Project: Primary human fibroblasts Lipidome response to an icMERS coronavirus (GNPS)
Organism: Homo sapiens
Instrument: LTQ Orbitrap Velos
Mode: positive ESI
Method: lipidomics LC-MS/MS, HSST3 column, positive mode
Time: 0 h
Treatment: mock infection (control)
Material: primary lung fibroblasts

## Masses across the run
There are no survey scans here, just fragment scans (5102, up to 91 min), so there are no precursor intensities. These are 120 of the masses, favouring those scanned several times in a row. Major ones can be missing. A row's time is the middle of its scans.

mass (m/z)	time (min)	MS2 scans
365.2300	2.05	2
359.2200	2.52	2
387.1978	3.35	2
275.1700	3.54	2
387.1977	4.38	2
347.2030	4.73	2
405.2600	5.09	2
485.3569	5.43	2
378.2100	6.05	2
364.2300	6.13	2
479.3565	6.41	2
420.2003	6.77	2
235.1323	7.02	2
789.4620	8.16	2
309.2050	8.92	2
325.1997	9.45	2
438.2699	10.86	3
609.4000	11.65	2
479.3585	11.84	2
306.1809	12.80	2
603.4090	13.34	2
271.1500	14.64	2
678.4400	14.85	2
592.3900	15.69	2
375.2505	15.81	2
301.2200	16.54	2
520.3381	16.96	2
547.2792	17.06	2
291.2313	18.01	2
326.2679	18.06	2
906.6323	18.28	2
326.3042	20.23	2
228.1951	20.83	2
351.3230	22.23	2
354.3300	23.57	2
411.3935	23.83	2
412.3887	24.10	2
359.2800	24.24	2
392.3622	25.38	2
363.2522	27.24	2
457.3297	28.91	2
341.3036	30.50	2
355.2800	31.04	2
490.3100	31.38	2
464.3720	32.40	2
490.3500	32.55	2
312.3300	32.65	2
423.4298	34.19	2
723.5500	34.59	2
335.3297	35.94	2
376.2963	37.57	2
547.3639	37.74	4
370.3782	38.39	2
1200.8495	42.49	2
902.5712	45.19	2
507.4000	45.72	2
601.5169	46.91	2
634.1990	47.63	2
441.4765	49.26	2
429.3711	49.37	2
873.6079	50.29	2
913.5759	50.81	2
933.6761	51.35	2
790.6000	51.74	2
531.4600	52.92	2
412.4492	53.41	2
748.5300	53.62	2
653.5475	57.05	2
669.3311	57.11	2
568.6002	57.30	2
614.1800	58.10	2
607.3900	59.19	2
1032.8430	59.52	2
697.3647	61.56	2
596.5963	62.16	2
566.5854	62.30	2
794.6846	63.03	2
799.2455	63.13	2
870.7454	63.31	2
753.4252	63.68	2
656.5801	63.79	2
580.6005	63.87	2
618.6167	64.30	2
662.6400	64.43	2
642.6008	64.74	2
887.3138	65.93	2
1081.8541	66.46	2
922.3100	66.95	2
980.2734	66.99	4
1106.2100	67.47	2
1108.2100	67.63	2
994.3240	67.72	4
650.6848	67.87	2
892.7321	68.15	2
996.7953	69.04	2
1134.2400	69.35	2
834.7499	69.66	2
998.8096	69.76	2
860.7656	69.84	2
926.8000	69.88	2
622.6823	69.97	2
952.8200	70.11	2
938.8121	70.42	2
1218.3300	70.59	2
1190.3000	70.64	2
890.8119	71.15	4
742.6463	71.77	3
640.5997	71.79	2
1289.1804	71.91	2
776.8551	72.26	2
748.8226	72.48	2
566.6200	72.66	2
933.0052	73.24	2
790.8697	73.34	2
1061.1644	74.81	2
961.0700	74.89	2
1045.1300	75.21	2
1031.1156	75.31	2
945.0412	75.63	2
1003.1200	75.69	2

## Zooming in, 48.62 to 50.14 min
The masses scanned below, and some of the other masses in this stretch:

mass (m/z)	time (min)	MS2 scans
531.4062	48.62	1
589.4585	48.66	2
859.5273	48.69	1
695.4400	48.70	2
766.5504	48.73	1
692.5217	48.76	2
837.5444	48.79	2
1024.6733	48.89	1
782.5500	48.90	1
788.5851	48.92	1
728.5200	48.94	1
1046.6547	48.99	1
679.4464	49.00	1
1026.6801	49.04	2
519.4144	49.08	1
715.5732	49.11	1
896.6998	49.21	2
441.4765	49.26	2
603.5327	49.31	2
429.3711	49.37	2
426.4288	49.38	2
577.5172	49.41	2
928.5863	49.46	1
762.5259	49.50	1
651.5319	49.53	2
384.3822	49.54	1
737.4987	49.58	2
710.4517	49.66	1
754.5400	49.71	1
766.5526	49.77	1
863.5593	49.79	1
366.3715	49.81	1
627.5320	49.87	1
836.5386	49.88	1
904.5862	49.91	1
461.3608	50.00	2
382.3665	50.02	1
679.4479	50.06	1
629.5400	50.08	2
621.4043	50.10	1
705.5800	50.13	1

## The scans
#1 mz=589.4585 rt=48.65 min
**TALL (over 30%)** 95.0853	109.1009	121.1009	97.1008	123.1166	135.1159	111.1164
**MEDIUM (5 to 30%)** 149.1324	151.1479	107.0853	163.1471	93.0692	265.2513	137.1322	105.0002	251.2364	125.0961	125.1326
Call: By mass alone: 163.1471 C12H19+, 151.1479 C11H19+, 149.1324 C11H17+, 137.1322 C10H17+, 135.1159 C10H15+, 125.1326 C9H17+, 125.0961 C8H13O+, 123.1166 C9H15+, 121.1009 C9H13+, 111.1164 C8H15+, 109.1009 C8H13+, 107.0853 C8H11+, 97.1008 C7H13+, 95.0853 C7H11+, 93.0692 C7H9+. Ranked ion formulas (unconfirmed): C40H61O3+ 0.37.

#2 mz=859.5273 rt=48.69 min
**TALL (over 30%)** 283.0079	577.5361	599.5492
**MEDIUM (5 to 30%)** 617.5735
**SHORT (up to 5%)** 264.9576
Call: Best ion formula, uncertain: C43H81NaO13P+. A better scan would help confirm this.
Fragment ions: m/z 283.0079 C11H7O9+; m/z 577.5361 C41H69O+

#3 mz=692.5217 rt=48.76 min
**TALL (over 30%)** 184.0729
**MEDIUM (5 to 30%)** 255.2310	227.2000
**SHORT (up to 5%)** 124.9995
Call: Likely formula C37H74NO8P ([M+H]+, ion C37H75NO8P+).
Fragment ions: m/z 184.0729 C5H15NO4P+; m/z 227.2000 C14H27O2+; m/z 255.2310 C16H31O2+

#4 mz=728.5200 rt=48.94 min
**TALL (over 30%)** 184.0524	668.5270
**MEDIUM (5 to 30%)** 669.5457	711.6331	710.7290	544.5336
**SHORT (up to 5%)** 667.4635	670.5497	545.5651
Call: A weak lead: PC 32:3, C40H74NO8P, [M+H]+. A better scan would help confirm this.

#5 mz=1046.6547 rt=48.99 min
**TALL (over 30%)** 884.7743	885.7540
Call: Best ion formula, uncertain: C52H97NNaO18+. A better scan would help confirm this.

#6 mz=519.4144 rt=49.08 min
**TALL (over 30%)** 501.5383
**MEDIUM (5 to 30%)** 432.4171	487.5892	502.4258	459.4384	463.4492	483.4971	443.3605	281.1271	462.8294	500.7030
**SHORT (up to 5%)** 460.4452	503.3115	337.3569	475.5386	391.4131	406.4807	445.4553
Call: Best ion formula, uncertain: C31H55N2O4+. A better scan would help confirm this. Some main peaks are unassigned, so the spectrum may be mixed.

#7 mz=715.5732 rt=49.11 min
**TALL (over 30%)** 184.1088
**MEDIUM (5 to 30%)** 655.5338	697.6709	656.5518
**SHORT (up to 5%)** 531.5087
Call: Best ion formula, uncertain: C40H80N2O6P+.
Fragment ions: m/z 184.1088 C6H19NO3P+

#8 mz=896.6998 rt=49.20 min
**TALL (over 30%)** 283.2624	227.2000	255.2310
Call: Tentatively CCCCCCCCCCCCCCCC(=O)OCCOCCOCCOCCOCCOCCOCCOCCOCCOCCOC(=O)CCCCCCCCCCC or a related isomer (C48H94O13, [M+NH4]+). Class: Glycerolipids.
Fragment ions: m/z 227.2000 C14H27O2+; m/z 255.2310 C16H31O2+; m/z 283.2624 C18H35O2+
Chance of each structure for C48H94O13 [M+NH4]+: CCCCCCCCCCCCCCCC(=O)OCCOCCOCCOCCOCCOCCOCCOCCOCCOCCOC(=O)CCCCCCCCCCC 47%; other 53%

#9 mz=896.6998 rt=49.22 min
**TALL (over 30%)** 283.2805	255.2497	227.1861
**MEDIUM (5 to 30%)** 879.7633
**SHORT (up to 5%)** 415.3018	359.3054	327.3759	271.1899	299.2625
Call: Best ion formula, uncertain: C48H98NO13+. A better scan would help confirm this. Some main peaks are unassigned, so the spectrum may be mixed.

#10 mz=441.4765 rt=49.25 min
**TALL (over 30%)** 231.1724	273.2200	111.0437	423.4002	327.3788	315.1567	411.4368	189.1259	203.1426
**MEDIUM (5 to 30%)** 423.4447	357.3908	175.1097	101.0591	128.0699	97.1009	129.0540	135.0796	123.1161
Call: By mass alone: 123.1161 C9H15+, 97.1009 C7H13+.

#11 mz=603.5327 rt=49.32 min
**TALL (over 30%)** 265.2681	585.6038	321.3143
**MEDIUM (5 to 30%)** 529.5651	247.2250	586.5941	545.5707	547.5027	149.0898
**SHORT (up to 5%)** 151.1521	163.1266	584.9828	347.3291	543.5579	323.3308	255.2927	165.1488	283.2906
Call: Best ion formula, uncertain: C39H71O4+.

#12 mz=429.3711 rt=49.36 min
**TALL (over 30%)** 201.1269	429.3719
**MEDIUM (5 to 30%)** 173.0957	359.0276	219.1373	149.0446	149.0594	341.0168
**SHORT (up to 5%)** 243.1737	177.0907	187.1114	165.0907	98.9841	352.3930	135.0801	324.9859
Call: Best ion formula, uncertain: C29H49O2+.
Fragment ions: m/z 149.0594 C9H9O2+; m/z 173.0957 C12H13O+; m/z 177.0907 C11H13O2+; m/z 201.1269 C14H17O+; m/z 219.1373 C14H19O2+; m/z 243.1737 C17H23O+; m/z 429.3719 C29H49O2+ (precursor)
Chance of each structure for C29H48O2 [M+H]+: Cc1c(C)c2c(c(C)c1O)C=CC(C)(CCCC(C)CCCC(C)CCCC(C)C)O2 10%; other 90%

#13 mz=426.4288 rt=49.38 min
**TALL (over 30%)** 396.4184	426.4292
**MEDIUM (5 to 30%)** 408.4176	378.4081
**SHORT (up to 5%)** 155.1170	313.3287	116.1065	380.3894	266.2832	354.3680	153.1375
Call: Likely formula C27H55NO2 ([M+H]+, ion C27H56NO2+).
Fragment ions: m/z 378.4081 C26H52N+ (CH4O2 lost); m/z 396.4184 C26H54NO+ (CH2O lost); m/z 408.4176 C27H54NO+ (H2O lost); m/z 426.4292 C27H56NO2+ (precursor)

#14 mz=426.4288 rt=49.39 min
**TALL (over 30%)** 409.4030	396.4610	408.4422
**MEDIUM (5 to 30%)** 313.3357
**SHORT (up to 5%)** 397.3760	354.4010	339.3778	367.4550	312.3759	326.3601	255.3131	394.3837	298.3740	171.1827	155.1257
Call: The ion is C27H56NO2+. Some main peaks are unassigned, so the spectrum may be mixed.

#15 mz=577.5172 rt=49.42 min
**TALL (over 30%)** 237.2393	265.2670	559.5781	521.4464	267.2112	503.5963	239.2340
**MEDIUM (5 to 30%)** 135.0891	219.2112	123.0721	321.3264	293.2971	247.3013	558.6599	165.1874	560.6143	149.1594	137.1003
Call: The ion is C37H69O4+. A better scan would help confirm this.

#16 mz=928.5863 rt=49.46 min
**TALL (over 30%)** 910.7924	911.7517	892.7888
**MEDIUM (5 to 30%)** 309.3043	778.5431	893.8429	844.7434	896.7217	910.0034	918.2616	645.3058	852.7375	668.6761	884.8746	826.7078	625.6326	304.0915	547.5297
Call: Best ion formula, uncertain: C49H87NO13P+. Another ion of the same compound would help confirm this. Some main peaks are unassigned, so the spectrum may be mixed.

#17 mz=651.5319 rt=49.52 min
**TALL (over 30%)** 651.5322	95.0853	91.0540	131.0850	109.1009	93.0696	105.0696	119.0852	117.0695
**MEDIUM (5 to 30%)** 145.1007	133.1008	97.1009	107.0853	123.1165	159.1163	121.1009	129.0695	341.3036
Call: Likely formula C43H72O5 ([M+H-H2O]+, ion C43H71O4+).
Fragment ions: m/z 91.0540 C7H7+; m/z 93.0696 C7H9+; m/z 95.0853 C7H11+; m/z 97.1009 C7H13+; m/z 105.0696 C8H9+; m/z 107.0853 C8H11+; m/z 109.1009 C8H13+; m/z 117.0695 C9H9+; m/z 119.0852 C9H11+; m/z 121.1009 C9H13+; m/z 123.1165 C9H15+; m/z 129.0695 C10H9+; m/z 131.0850 C10H11+; m/z 133.1008 C10H13+; m/z 145.1007 C11H13+; m/z 159.1163 C12H15+; m/z 341.3036 C21H41O3+; m/z 651.5322 C43H71O4+ (precursor)

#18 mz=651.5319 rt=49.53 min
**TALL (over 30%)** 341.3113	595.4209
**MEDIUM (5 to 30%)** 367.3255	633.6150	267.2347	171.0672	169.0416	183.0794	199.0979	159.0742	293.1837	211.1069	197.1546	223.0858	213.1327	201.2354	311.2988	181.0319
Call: The ion is C43H71O4+. A better scan would help confirm this. Some main peaks are unassigned, so the spectrum may be mixed.

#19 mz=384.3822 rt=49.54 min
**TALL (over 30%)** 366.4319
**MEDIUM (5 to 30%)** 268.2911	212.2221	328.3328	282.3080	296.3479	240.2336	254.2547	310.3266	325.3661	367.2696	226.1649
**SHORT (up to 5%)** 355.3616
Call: Best ion formula, uncertain: C24H50NO2+.

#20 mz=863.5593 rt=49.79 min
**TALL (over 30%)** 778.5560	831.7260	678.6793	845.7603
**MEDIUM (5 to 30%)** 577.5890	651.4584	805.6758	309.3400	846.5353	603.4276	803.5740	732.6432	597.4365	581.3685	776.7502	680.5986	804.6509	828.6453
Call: Best ion formula, uncertain: C45H84O13P+. Another ion of the same compound would help confirm this.

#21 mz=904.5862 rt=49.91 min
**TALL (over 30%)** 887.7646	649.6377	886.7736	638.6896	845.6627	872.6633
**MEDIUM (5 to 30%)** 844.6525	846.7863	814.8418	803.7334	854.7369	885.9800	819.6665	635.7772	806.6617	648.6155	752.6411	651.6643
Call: Best ion formula, uncertain: C47H87NO13P+. Some main peaks are unassigned, so the spectrum may be mixed.

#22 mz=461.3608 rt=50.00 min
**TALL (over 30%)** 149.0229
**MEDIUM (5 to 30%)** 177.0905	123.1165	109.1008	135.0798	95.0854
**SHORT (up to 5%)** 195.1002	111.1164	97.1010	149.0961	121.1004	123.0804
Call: The ion is C29H49O4+. Class: Benzene and substituted derivatives.
Fragment ions: m/z 95.0854 C7H11+; m/z 109.1008 C8H13+; m/z 123.1165 C9H15+; m/z 135.0798 C9H11O+; m/z 149.0229 C8H5O3+; m/z 177.0905 C11H13O2+; m/z 195.1002 C11H15O3+

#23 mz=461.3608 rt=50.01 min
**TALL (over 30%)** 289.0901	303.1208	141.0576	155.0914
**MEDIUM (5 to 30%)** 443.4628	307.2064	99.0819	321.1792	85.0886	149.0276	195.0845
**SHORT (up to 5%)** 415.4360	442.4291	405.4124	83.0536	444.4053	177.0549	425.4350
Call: Best ion formula, uncertain: C29H49O4+. A better scan would help confirm this. Some main peaks are unassigned, so the spectrum may be mixed.

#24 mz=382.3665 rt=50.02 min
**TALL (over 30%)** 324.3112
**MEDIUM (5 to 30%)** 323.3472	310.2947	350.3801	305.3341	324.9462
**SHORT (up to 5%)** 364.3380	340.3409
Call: Best ion formula, uncertain: C24H48NO2+. A better scan would help confirm this. Some main peaks are unassigned, so the spectrum may be mixed.

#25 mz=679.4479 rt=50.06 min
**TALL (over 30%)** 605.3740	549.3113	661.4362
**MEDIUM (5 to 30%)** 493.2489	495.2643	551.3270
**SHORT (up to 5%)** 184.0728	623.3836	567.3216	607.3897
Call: Precursor loses H2O to 661.4362. Ranked ion formulas (unconfirmed): C49H59O2+ 0.45.

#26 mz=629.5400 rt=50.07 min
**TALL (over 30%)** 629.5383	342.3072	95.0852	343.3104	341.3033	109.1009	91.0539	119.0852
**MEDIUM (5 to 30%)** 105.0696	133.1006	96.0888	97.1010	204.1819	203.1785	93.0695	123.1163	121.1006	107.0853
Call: Best ion formula, uncertain: C41H71O4+. What was isolated is the M+2 isotope of that ion.

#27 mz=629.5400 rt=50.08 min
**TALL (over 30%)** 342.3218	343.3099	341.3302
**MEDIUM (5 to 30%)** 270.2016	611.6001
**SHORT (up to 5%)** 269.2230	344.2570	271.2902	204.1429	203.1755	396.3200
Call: Best ion formula, uncertain: C41H71O4+. What was isolated is the M+2 isotope of that ion.

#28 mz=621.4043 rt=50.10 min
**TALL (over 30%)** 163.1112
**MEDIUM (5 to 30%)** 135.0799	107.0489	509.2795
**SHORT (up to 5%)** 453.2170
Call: Ranked ion formulas (unconfirmed): C39H58O4P+ 0.21.

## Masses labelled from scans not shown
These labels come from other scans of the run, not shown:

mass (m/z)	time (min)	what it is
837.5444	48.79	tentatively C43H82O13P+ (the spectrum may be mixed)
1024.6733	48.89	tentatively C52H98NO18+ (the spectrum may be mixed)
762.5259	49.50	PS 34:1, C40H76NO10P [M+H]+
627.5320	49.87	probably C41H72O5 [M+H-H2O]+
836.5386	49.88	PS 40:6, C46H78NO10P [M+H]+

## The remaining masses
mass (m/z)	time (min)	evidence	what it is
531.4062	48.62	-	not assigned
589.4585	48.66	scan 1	not assigned
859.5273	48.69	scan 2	tentatively C43H81NaO13P+
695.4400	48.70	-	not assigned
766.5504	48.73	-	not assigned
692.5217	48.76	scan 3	probably C37H74NO8P [M+H]+
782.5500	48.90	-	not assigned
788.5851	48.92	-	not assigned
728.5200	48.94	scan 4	tentatively PC 32:3, C40H74NO8P [M+H]+
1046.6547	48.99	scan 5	tentatively C52H97NNaO18+
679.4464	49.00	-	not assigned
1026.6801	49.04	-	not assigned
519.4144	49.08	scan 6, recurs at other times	tentatively C31H55N2O4+ (the spectrum may be mixed) (perhaps background, or a peak's tail)
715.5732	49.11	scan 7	tentatively C40H80N2O6P+
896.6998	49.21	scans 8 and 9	tentatively CCCCCCCCCCCCCCCC(=O)OCCOCCOCCOCCOCCOCCOCCOCCOCCOCCOC(=O)CCCCCCCCCCC or an isomer, C48H94O13 [M+NH4]+, usually a lab contaminant
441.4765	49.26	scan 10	not assigned
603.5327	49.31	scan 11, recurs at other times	tentatively C39H71O4+ (perhaps background, or a peak's tail)
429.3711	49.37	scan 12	tentatively C29H49O2+
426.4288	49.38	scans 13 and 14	probably C27H55NO2 [M+H]+
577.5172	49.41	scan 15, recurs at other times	probably C37H69O4+ (perhaps background, or a peak's tail)
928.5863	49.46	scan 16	tentatively C49H87NO13P+ (the spectrum may be mixed)
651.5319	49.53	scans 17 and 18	probably C43H72O5 [M+H-H2O]+
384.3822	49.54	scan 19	tentatively C24H50NO2+
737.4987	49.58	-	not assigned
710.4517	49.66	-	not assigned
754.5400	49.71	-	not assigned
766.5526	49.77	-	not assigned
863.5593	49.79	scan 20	tentatively C45H84O13P+
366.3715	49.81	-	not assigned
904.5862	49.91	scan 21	tentatively C47H87NO13P+ (the spectrum may be mixed)
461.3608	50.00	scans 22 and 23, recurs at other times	C29H49O4+ (perhaps background, or a peak's tail)
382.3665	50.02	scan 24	tentatively C24H48NO2+ (the spectrum may be mixed)
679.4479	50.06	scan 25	not assigned
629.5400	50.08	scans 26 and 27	perhaps an isotope peak of C41H71O4+
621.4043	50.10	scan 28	not assigned
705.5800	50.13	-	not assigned